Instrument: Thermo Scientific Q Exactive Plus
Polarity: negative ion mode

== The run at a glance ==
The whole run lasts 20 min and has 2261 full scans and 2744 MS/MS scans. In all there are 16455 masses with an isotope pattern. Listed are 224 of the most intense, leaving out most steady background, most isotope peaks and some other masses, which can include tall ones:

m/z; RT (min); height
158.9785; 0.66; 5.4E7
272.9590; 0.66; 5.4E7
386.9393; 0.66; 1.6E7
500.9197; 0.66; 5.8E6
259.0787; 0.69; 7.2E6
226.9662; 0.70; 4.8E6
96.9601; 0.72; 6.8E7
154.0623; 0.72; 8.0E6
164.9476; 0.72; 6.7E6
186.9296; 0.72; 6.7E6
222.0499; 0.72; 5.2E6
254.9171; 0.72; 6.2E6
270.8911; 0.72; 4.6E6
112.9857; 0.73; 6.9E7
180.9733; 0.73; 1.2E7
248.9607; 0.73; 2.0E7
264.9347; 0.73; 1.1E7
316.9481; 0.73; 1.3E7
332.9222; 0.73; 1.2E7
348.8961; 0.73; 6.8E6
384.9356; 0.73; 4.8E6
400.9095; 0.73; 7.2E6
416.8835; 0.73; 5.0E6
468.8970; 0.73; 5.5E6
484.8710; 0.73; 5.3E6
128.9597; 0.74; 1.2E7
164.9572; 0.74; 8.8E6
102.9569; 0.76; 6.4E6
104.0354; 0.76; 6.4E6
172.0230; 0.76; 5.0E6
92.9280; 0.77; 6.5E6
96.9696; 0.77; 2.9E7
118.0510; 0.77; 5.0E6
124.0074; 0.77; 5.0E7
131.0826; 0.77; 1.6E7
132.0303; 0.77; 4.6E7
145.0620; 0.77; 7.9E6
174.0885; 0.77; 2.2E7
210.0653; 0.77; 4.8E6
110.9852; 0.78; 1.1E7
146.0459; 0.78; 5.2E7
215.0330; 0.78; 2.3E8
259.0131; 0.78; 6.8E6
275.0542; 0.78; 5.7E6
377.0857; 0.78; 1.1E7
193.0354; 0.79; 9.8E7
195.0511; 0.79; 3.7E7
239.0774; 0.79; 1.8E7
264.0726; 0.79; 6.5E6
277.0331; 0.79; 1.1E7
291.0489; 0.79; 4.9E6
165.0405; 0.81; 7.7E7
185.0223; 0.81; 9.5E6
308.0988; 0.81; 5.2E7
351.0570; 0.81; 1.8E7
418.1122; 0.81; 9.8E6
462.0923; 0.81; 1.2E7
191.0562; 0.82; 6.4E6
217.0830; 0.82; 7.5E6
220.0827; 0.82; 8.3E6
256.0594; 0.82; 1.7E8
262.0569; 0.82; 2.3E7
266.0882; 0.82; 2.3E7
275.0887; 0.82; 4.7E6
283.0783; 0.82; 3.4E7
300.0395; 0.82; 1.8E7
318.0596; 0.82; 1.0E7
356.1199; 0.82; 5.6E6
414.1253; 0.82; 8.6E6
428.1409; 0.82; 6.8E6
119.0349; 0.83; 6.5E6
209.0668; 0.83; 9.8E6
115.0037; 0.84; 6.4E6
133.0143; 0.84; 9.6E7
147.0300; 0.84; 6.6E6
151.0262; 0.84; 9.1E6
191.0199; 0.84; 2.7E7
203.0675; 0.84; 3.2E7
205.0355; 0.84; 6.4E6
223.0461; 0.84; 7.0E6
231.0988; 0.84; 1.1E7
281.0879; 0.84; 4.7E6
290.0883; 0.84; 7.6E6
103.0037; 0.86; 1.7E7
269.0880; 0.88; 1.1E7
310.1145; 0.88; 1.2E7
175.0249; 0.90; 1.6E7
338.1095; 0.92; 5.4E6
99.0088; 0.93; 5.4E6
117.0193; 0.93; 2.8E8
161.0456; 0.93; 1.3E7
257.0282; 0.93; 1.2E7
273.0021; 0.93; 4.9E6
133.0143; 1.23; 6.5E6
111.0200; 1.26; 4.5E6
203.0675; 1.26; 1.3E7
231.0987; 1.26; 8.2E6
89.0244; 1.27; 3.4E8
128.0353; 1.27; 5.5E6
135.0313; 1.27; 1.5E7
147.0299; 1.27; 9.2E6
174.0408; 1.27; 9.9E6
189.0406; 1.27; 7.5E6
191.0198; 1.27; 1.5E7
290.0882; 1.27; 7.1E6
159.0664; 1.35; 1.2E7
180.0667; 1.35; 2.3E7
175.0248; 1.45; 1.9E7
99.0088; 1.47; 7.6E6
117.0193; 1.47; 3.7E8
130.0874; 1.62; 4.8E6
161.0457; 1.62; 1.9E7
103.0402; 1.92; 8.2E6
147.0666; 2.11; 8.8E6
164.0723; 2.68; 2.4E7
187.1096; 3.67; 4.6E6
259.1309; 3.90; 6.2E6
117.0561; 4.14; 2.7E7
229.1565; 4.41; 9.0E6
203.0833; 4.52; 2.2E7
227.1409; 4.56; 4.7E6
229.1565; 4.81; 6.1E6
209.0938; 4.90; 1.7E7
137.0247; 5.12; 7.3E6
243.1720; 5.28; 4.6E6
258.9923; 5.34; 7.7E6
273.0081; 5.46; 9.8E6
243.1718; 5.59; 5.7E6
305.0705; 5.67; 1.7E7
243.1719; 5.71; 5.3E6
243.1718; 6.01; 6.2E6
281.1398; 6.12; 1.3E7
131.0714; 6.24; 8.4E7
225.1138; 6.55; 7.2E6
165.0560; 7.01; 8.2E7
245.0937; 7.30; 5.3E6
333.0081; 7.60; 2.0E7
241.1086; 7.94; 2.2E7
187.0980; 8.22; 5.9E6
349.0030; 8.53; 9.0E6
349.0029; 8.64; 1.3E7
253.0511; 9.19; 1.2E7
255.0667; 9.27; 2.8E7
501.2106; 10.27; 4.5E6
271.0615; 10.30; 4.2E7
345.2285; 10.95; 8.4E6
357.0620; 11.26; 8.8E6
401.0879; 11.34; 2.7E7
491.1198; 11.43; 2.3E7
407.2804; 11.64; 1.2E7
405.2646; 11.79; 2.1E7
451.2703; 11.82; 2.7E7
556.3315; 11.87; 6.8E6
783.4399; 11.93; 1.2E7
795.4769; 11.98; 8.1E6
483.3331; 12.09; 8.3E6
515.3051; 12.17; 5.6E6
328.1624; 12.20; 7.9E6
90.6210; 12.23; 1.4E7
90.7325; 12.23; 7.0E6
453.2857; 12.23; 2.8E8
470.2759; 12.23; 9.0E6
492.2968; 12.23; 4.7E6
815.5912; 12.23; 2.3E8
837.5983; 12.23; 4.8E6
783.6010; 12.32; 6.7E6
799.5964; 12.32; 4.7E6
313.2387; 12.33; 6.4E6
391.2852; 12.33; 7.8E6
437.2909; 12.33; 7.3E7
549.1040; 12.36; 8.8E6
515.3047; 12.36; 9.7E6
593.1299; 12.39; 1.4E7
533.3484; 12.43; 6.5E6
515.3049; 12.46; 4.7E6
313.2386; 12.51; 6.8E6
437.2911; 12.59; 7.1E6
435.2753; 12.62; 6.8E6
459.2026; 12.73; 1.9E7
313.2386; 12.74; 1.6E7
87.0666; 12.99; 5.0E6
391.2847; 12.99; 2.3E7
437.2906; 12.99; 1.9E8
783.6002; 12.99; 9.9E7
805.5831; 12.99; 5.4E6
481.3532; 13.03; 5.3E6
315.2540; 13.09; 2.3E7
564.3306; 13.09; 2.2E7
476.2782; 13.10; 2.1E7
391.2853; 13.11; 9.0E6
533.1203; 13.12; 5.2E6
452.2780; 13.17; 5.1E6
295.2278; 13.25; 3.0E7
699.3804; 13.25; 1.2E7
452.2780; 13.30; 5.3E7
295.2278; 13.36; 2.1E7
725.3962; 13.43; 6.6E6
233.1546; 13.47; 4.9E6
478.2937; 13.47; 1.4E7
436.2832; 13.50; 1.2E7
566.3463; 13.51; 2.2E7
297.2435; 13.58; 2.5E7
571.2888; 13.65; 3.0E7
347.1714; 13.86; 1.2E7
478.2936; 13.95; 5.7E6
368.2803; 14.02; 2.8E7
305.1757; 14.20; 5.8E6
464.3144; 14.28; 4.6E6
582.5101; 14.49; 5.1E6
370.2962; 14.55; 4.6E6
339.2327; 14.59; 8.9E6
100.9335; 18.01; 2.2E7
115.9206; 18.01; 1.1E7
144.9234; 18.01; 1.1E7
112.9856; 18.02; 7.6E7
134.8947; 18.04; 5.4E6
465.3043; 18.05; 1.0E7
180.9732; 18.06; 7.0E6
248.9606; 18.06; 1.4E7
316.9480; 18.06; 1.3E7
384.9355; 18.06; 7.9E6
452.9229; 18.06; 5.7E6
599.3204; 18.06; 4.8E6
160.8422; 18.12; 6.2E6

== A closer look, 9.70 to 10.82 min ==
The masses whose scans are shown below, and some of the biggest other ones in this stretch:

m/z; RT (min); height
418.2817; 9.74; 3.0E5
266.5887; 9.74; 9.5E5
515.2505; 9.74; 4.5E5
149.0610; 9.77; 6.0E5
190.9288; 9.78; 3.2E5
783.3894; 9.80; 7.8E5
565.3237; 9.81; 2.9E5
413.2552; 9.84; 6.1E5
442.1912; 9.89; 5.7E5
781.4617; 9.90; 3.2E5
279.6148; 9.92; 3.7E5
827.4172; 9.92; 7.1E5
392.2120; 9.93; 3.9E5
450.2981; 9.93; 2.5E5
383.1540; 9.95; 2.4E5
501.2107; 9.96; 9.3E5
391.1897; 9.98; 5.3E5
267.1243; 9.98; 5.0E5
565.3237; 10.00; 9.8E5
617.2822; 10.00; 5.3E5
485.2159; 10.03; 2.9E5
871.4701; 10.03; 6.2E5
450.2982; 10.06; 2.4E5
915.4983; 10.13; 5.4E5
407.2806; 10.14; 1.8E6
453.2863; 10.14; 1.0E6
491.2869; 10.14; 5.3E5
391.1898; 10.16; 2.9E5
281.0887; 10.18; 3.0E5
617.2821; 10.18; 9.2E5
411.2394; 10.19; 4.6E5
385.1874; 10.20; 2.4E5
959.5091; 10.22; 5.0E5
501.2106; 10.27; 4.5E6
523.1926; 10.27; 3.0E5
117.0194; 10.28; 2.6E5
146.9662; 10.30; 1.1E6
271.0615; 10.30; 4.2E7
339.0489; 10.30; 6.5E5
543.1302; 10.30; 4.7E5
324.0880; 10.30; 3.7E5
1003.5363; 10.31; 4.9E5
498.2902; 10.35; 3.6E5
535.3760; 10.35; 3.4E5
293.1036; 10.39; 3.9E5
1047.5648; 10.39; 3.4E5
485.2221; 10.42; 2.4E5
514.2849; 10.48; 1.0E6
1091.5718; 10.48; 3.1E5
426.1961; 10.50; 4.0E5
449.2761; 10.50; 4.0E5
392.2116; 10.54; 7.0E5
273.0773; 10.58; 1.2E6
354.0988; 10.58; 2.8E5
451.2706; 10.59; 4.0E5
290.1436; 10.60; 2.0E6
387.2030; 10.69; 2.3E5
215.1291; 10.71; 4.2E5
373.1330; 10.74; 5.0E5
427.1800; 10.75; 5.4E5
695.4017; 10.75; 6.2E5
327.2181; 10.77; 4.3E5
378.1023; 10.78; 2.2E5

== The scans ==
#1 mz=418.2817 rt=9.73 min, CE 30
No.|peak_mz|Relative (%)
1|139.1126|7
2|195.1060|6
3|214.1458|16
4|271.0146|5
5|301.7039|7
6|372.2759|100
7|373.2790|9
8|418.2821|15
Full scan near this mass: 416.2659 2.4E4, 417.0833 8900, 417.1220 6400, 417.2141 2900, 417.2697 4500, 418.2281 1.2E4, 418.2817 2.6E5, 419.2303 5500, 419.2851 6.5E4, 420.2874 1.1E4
Ion formula probably C21H40NO7-.
Assigned peaks: 139.1126: C9H15O-; 214.1458: C11H20NO3-; 372.2759: C20H38NO5-; 418.2821: C21H40NO7- (precursor)

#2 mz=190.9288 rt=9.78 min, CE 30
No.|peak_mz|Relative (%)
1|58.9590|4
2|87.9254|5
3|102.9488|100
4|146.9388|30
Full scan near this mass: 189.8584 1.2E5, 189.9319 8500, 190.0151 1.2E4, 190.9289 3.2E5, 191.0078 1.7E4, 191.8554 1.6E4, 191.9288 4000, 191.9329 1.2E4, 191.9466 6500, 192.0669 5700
Likely inorganic or metal-containing ion.

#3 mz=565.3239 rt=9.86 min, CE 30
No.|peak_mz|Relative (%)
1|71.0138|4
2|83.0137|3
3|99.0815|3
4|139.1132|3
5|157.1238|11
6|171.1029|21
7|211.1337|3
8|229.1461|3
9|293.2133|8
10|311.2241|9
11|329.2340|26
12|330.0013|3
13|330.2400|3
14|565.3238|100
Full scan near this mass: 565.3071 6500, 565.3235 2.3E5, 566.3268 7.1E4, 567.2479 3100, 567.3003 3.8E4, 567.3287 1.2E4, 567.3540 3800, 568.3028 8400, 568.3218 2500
Ion formula C27H49O12-; adduct and structure open.
Assigned peaks: 71.0138: C3H3O2-; 83.0137: C4H3O2-; 99.0815: C6H11O-; 139.1132: C9H15O-; 157.1238: C9H17O2-; 171.1029: C9H15O3-; 211.1337: C12H19O3-; 293.2133: C18H29O3-; 311.2241: C18H31O4-; 329.2340: C18H33O5-; 565.3238: C27H49O12- (precursor)

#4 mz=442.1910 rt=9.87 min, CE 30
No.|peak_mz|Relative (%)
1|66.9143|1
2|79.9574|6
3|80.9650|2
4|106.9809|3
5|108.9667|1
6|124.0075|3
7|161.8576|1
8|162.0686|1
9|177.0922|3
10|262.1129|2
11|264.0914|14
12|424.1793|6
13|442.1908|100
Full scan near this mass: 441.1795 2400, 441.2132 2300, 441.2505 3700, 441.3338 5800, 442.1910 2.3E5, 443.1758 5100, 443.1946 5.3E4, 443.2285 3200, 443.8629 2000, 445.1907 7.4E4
C21H32NO7S-; most likely C21H33NO7S as [M-H]-. No structure assigned.
Assigned peaks: 80.9650: HO3S-; 106.9809: C2H3O3S-; 124.0075: C2H6NO3S-; 177.0922: C11H13O2-; 262.1129: C11H20NO4S-; 264.0914: C10H18NO5S-; 424.1793: C21H30NO6S-; 442.1908: C21H32NO7S- (precursor)

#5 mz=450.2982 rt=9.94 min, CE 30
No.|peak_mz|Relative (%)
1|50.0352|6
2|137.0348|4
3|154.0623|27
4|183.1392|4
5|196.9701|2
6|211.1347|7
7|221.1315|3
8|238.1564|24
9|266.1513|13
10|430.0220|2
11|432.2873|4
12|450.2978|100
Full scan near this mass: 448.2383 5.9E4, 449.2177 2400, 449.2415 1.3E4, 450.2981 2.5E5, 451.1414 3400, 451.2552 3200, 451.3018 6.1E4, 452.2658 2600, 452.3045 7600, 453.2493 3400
Ion formula C24H40N3O5-; adduct and structure open.
Assigned peaks: 137.0348: C6H5N2O2-; 154.0623: C6H8N3O2-; 183.1392: C11H19O2-; 211.1347: C12H19O3-; 238.1564: C12H20N3O2-; 266.1513: C13H20N3O3-; 432.2873: C24H38N3O4-; 450.2978: C24H40N3O5- (precursor)

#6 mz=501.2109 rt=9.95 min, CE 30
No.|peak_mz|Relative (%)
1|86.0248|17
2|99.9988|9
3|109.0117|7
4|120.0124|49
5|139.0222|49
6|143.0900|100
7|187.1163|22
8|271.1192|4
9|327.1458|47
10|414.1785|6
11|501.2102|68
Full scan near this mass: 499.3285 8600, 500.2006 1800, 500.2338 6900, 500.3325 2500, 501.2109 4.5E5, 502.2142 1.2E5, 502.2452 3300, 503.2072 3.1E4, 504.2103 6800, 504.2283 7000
Ranked ion formulas (unconfirmed): C23H37N2O6S2- 0.15.

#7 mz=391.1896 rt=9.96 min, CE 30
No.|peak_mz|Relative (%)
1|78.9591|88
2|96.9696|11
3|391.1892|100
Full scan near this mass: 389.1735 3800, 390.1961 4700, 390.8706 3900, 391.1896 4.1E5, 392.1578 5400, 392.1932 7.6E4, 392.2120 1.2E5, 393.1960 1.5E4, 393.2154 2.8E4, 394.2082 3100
Ion formula probably C18H32O7P-.
Assigned peaks: 78.9591: O3P-; 96.9696: H2O4P-; 391.1892: C18H32O7P- (precursor)

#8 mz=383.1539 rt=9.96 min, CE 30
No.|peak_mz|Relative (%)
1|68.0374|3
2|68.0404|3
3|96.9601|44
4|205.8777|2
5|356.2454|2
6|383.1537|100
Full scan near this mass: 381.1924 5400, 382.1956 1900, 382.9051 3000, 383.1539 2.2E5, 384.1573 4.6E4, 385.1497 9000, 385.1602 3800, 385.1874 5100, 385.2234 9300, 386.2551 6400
Ion formula probably C19H27O6S-.
Assigned peaks: 96.9601: HO4S-; 383.1537: C19H27O6S- (precursor)
Chance of each structure for C19H28O6S [M-H]-: 3beta-sulfooxy-16alpha-hydroxy-androst-5-en-17-one, CC12CCC3C(CC=C4CC(OS(=O)(=O)O)CCC43C)C1CC(O)C2=O 0.42; CC12CCC3C(CC=C4CC(O)(OS(=O)(=O)O)CCC43C)C1CCC2=O 0.03; something else 0.55

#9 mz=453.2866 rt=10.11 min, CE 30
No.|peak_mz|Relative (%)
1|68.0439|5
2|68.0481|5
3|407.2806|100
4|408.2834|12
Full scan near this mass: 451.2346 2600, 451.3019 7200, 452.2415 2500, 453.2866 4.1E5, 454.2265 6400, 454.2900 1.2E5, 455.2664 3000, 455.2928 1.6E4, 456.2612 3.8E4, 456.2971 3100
Ion formula C25H41O7-; adduct and structure open. Likely class: Steroids and steroid derivatives.
Assigned peaks: 407.2806: C24H39O5-

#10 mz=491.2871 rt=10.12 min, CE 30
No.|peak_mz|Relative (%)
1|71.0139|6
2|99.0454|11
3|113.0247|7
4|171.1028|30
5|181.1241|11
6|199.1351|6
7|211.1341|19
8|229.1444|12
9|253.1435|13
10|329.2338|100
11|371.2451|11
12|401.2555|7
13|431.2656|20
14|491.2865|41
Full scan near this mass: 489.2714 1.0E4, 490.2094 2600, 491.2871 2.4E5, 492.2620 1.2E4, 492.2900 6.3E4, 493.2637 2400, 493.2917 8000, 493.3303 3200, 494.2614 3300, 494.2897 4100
Ion formula C24H43O10-; adduct and structure open. Likely class: Fatty Acyls.
Assigned peaks: 71.0139: C3H3O2-; 99.0454: C5H7O2-; 113.0247: C5H5O3-; 171.1028: C9H15O3-; 181.1241: C11H17O2-; 199.1351: C11H19O3-; 211.1341: C12H19O3-; 229.1444: C12H21O4-; 253.1435: C14H21O4-; 329.2338: C18H33O5-; 371.2451: C20H35O6-; 401.2555: C21H37O7-; 431.2656: C22H39O8-; 491.2865: C24H43O10- (precursor)

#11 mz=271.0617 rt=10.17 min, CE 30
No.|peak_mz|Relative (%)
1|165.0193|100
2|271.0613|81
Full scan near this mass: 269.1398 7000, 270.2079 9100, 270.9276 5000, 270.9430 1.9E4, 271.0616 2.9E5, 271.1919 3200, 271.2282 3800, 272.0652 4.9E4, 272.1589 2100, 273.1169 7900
Tentatively BIDD:ER0071, O=C1c2c(O)cc(O)cc2OCC1c1ccc(O)cc1 (C15H12O5, [M-H]-). Likely class: Isoflavonoids.
Assigned peaks: 165.0193: C8H5O4-; 271.0613: C15H11O5- (precursor)
Chance of each structure for C15H12O5 [M-H]-: BIDD:ER0071, O=C1c2c(O)cc(O)cc2OCC1c1ccc(O)cc1 0.60; 8-Hydroxydihydrodaidzein, O=C1c2ccc(O)c(O)c2OCC1c1ccc(O)cc1 0.04; 5,7-dihydroxy-3-(4-hydroxyphenyl)-3,4-dihydrochromen-2-one, O=C1Oc2cc(O)cc(O)c2CC1c1ccc(O)cc1 0.04; 6-Hydroxydihydrodaidzein, O=C1c2cc(O)c(O)cc2OCC1c1ccc(O)cc1 0.03; something else 0.29

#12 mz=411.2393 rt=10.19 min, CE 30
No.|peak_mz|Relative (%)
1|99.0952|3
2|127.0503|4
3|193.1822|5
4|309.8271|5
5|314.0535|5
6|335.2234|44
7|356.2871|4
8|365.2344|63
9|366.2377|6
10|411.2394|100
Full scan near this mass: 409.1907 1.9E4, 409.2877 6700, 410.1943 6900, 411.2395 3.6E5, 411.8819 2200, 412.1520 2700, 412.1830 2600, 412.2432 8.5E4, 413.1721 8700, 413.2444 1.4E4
Ion formula C22H35O7-; adduct and structure open.
Assigned peaks: 335.2234: C20H31O4-; 365.2344: C21H33O5-; 411.2394: C22H35O7- (precursor)

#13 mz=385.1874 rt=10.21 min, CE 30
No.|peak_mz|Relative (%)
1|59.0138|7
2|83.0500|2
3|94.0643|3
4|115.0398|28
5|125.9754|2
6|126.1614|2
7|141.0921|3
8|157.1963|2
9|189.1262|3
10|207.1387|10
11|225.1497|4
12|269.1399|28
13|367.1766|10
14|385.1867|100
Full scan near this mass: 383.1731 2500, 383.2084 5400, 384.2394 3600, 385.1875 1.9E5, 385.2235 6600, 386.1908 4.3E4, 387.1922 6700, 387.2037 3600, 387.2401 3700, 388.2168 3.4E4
Ion formula C19H29O8-; adduct and structure open.
Assigned peaks: 59.0138: C2H3O2-; 83.0500: C5H7O-; 115.0398: C5H7O3-; 141.0921: C8H13O2-; 157.1963: C11H25-; 207.1387: C13H19O2-; 225.1497: C13H21O3-; 269.1399: C14H21O5-; 367.1766: C19H27O7-; 385.1867: C19H29O8- (precursor)

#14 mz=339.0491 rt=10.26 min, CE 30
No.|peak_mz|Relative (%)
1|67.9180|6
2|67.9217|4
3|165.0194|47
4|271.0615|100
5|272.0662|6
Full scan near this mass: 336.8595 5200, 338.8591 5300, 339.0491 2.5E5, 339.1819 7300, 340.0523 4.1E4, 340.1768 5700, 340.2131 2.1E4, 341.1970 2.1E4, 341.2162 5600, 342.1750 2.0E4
Comes out with scan 11, and together they fit one molecule, C15H12O5, as [M-H]- there and [M-H+HCOONa]- here. That would make the ion C16H12NaO7-.
Assigned peaks: 165.0194: C8H5O4-; 271.0615: C15H11O5-

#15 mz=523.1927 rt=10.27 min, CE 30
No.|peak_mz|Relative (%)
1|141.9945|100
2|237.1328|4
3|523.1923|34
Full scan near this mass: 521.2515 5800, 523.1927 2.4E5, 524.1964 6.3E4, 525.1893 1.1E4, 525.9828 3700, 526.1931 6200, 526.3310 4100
Ranked ion formulas (unconfirmed): C28H31N2O6S- 0.09.

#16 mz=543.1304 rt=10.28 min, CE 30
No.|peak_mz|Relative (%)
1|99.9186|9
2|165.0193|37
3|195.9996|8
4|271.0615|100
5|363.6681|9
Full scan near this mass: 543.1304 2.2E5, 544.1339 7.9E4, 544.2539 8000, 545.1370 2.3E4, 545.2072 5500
Comes out with scan 11, and the two masses fit one molecule, C15H12O5, as [M-H]- there and [2M-H]- here. That would make the ion C30H23O10-.
Assigned peaks: 165.0193: C8H5O4-; 271.0615: C15H11O5-

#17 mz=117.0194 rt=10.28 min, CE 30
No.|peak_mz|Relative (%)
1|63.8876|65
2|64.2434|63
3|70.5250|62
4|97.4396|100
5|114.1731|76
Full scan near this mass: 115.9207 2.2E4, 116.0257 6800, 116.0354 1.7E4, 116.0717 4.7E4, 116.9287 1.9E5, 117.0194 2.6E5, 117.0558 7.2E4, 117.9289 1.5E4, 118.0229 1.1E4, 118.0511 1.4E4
Ion formula probably C4H5O4-. This scan alone may not settle the call. Much of the strong signal is not assigned to this ion. The spectrum may be mixed.

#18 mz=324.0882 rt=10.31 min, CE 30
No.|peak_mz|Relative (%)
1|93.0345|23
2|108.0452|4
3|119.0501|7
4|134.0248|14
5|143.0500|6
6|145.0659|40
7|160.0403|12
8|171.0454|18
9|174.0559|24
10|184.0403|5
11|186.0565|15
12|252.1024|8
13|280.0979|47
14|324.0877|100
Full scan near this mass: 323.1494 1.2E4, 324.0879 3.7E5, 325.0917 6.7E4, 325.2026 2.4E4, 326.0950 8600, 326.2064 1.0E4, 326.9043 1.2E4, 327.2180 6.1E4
[M-H]- of C18H15NO5: Avenanthramide O, O=C(C=CC=Cc1ccc(O)cc1)Nc1ccc(O)cc1C(=O)O. Likely class: Benzene and substituted derivatives.
Assigned peaks: 93.0345: C6H5O-; 108.0452: C6H6NO-; 119.0501: C8H7O-; 134.0248: C7H4NO2-; 143.0500: C10H7O-; 145.0659: C10H9O-; 160.0403: C9H6NO2-; 171.0454: C11H7O2-; 174.0559: C10H8NO2-; 184.0403: C11H6NO2-; 186.0565: C11H8NO2-; 252.1024: C16H14NO2-; 280.0979: C17H14NO3-; 324.0877: C18H14NO5- (precursor)
Chance of each structure for C18H15NO5 [M-H]-: Avenanthramide O, O=C(C=CC=Cc1ccc(O)cc1)Nc1ccc(O)cc1C(=O)O 0.95; something else 0.05

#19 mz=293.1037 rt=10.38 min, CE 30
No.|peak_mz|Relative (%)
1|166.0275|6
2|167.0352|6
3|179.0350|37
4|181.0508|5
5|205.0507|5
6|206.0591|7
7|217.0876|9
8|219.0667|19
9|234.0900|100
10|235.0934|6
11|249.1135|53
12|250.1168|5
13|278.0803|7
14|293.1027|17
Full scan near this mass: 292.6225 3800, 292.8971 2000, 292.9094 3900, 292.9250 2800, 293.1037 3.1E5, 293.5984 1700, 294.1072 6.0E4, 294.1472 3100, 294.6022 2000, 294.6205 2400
Ion formula C15H17O6-; adduct and structure open.
Assigned peaks: 167.0352: C8H7O4-; 179.0350: C9H7O4-; 181.0508: C9H9O4-; 205.0507: C11H9O4-; 217.0876: C13H13O3-; 219.0667: C12H11O4-; 234.0900: C13H14O4-•; 249.1135: C14H17O4-; 293.1027: C15H17O6- (precursor)

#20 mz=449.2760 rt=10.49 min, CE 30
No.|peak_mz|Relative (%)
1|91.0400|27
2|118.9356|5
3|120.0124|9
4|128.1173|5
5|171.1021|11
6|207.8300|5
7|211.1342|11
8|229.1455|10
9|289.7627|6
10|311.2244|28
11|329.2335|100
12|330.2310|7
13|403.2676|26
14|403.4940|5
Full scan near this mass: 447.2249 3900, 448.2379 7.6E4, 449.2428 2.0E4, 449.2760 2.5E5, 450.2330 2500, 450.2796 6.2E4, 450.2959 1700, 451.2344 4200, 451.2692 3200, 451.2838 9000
Ion formula probably C22H41O9-.
Assigned peaks: 91.0400: C3H7O3-; 171.1021: C9H15O3-; 211.1342: C12H19O3-; 229.1455: C12H21O4-; 311.2244: C18H31O4-; 329.2335: C18H33O5-

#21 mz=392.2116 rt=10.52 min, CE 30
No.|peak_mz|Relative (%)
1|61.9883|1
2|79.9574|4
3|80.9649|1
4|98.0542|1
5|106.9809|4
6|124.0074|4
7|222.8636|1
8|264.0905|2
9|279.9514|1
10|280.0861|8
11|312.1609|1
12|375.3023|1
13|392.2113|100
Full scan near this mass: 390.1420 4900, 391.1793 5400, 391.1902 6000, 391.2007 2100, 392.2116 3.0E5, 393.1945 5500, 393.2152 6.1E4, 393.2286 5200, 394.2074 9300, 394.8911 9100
A weak lead: FA 16:1;O2 amide of taurine, C18H35NO6S, [M-H]-.
Assigned peaks: 80.9649: HO3S-; 106.9809: C2H3O3S-; 124.0074: C2H6NO3S-; 264.0905: C10H18NO5S-; 280.0861: C10H18NO6S-; 392.2113: C18H34NO6S- (precursor)

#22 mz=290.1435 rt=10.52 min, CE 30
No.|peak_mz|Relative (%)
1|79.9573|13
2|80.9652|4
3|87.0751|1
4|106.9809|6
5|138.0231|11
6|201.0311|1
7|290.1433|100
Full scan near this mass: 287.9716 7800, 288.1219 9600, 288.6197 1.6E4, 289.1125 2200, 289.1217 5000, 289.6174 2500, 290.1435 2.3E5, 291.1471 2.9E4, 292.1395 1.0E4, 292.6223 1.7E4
C13H24NO4S-; most likely C13H25NO4S as [M-H]-. No structure assigned.
Assigned peaks: 80.9652: HO3S-; 106.9809: C2H3O3S-; 138.0231: C3H8NO3S-; 290.1433: C13H24NO4S- (precursor)

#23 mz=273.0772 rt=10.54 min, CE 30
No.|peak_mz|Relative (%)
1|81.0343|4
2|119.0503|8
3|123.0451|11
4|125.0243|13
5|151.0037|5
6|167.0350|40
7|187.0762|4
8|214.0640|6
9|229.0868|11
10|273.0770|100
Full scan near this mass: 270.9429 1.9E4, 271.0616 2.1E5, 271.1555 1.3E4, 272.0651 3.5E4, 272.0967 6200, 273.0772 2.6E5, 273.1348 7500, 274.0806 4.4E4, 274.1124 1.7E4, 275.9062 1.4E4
Putatively phloretin (C15H14O5, [M-H]-): O=C(CCc1ccc(O)cc1)c1c(O)cc(O)cc1O. (Linear 1,3-diarylpropanoids).
Assigned peaks: 81.0343: C5H5O-; 119.0503: C8H7O-; 123.0451: C7H7O2-; 125.0243: C6H5O3-; 167.0350: C8H7O4-; 187.0762: C12H11O2-; 229.0868: C14H13O3-; 273.0770: C15H13O5- (precursor)

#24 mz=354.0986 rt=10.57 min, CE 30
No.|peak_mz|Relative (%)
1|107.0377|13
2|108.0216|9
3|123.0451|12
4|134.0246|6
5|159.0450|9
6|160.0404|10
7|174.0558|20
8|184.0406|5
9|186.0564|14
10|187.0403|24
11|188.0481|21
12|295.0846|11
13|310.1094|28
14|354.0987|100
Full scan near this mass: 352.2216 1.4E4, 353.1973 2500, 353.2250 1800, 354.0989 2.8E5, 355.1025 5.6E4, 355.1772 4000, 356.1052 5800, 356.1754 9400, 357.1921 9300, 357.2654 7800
Ion formula C19H16NO6-; adduct and structure open. Likely class: Benzene and substituted derivatives.
Assigned peaks: 107.0377: C6H5NO-•; 108.0216: C6H4O2-•; 123.0451: C7H7O2-; 134.0246: C7H4NO2-; 159.0450: C10H7O2-; 160.0404: C9H6NO2-; 174.0558: C10H8NO2-; 184.0406: C11H6NO2-; 186.0564: C11H8NO2-; 187.0403: C11H7O3-; 188.0481: C11H8O3-•; 295.0846: C17H13NO4-•; 310.1094: C18H16NO4-; 354.0987: C19H16NO6- (precursor)

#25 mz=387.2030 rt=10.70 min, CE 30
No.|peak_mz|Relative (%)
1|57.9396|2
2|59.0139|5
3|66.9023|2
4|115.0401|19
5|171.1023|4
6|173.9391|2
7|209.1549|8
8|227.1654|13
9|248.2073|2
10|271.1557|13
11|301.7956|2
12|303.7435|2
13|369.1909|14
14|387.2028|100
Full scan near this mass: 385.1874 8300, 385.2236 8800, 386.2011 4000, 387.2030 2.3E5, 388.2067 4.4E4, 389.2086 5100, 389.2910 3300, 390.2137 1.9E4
C19H31O8-; most likely C19H32O8 as [M-H]-. No structure assigned. Likely class: Fatty Acyls.
Assigned peaks: 59.0139: C2H3O2-; 115.0401: C5H7O3-; 171.1023: C9H15O3-; 209.1549: C13H21O2-; 227.1654: C13H23O3-; 271.1557: C14H23O5-; 369.1909: C19H29O7-; 387.2028: C19H31O8- (precursor)

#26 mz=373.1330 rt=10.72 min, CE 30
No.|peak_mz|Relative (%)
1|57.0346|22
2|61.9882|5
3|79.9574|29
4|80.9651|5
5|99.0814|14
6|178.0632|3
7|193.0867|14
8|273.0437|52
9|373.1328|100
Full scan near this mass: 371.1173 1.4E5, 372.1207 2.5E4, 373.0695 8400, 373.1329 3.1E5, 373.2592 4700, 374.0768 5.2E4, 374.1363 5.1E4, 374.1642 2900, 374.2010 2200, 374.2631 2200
Ion formula probably C17H25O7S-.
Assigned peaks: 57.0346: C3H5O-; 80.9651: HO3S-; 99.0814: C6H11O-; 193.0867: C11H13O3-; 273.0437: C11H13O6S-; 373.1328: C17H25O7S- (precursor)

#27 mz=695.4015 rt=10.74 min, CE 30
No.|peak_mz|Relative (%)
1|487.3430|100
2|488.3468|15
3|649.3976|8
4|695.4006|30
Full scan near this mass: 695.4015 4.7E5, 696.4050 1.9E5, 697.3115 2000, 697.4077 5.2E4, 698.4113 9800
Ion formula C37H59O12-; adduct and structure open. Likely class: Prenol lipids.
Assigned peaks: 487.3430: C30H47O5-; 649.3976: C36H57O10-; 695.4006: C37H59O12- (precursor)

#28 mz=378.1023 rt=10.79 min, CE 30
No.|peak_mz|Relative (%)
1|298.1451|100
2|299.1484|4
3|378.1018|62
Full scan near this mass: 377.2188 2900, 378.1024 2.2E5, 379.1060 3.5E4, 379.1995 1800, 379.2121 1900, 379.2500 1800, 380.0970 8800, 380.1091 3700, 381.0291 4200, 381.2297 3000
C18H20NO6S-; most likely C18H21NO6S as [M-H]-. No structure assigned.
Assigned peaks: 298.1451: C18H20NO3-; 378.1018: C18H20NO6S- (precursor)

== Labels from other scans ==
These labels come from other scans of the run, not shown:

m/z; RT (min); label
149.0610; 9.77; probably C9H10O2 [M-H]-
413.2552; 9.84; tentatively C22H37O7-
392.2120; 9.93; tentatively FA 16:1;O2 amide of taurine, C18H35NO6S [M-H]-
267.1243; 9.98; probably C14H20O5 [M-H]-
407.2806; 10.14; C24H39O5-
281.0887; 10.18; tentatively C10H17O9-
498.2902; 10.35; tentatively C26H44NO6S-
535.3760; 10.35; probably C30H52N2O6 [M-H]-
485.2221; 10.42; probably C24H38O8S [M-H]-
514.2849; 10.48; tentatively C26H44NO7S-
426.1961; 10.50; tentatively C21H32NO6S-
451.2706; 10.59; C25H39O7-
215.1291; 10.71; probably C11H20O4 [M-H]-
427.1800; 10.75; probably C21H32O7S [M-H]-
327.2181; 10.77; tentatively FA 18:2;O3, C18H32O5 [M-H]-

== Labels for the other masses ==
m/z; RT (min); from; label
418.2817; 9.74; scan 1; tentatively C21H40NO7-
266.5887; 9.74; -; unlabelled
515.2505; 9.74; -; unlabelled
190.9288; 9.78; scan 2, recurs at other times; probably an inorganic or metal-containing ion (perhaps background, or a peak's tail)
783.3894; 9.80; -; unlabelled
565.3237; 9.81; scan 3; C27H49O12-
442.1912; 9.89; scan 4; probably C21H33NO7S [M-H]-
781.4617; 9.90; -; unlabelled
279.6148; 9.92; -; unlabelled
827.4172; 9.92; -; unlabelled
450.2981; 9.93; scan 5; C24H40N3O5-
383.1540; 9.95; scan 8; tentatively C19H27O6S-
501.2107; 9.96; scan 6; unlabelled
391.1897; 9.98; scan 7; tentatively C18H32O7P-
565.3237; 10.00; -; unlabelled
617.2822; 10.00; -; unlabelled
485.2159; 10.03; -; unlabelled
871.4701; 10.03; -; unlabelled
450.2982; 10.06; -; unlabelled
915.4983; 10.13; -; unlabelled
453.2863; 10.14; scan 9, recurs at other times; C25H41O7- (perhaps background, or a peak's tail)
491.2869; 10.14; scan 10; C24H43O10-
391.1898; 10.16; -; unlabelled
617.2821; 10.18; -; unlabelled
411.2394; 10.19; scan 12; C22H35O7-
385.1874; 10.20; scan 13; C19H29O8-
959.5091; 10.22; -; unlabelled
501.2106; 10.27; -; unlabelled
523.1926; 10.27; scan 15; unlabelled
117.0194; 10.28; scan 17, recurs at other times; tentatively C4H5O4- (the spectrum may be mixed) (perhaps background, or a peak's tail)
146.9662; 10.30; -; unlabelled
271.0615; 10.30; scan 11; tentatively BIDD:ER0071, C15H12O5 [M-H]-
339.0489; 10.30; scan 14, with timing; probably [M-H+HCOONa]- of the molecule that gives 271.0615 (tentatively BIDD:ER0071)
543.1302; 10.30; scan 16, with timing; probably [2M-H]- of the molecule that gives 271.0615 (tentatively BIDD:ER0071)
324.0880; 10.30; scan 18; Avenanthramide O, C18H15NO5 [M-H]-
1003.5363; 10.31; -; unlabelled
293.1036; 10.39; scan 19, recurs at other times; C15H17O6- (perhaps background, or a peak's tail)
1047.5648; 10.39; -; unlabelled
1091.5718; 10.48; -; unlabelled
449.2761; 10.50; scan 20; tentatively C22H41O9-
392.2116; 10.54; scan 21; tentatively FA 16:1;O2 amide of taurine, C18H35NO6S [M-H]-
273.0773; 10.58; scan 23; putatively phloretin, C15H14O5 [M-H]-
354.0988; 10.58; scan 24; C19H16NO6-
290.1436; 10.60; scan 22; probably C13H25NO4S [M-H]-
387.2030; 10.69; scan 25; probably C19H32O8 [M-H]-
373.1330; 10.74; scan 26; tentatively C17H25O7S-
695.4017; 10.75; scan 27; C37H59O12-
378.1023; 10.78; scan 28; probably C18H21NO6S [M-H]-

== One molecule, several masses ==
- At 10.30 min, 3 masses probably come from one molecule, tentatively BIDD:ER0071 (C15H12O5): 271.0615 [M-H]-, 339.0489 [M-H+HCOONa]- and 543.1302 [2M-H]-.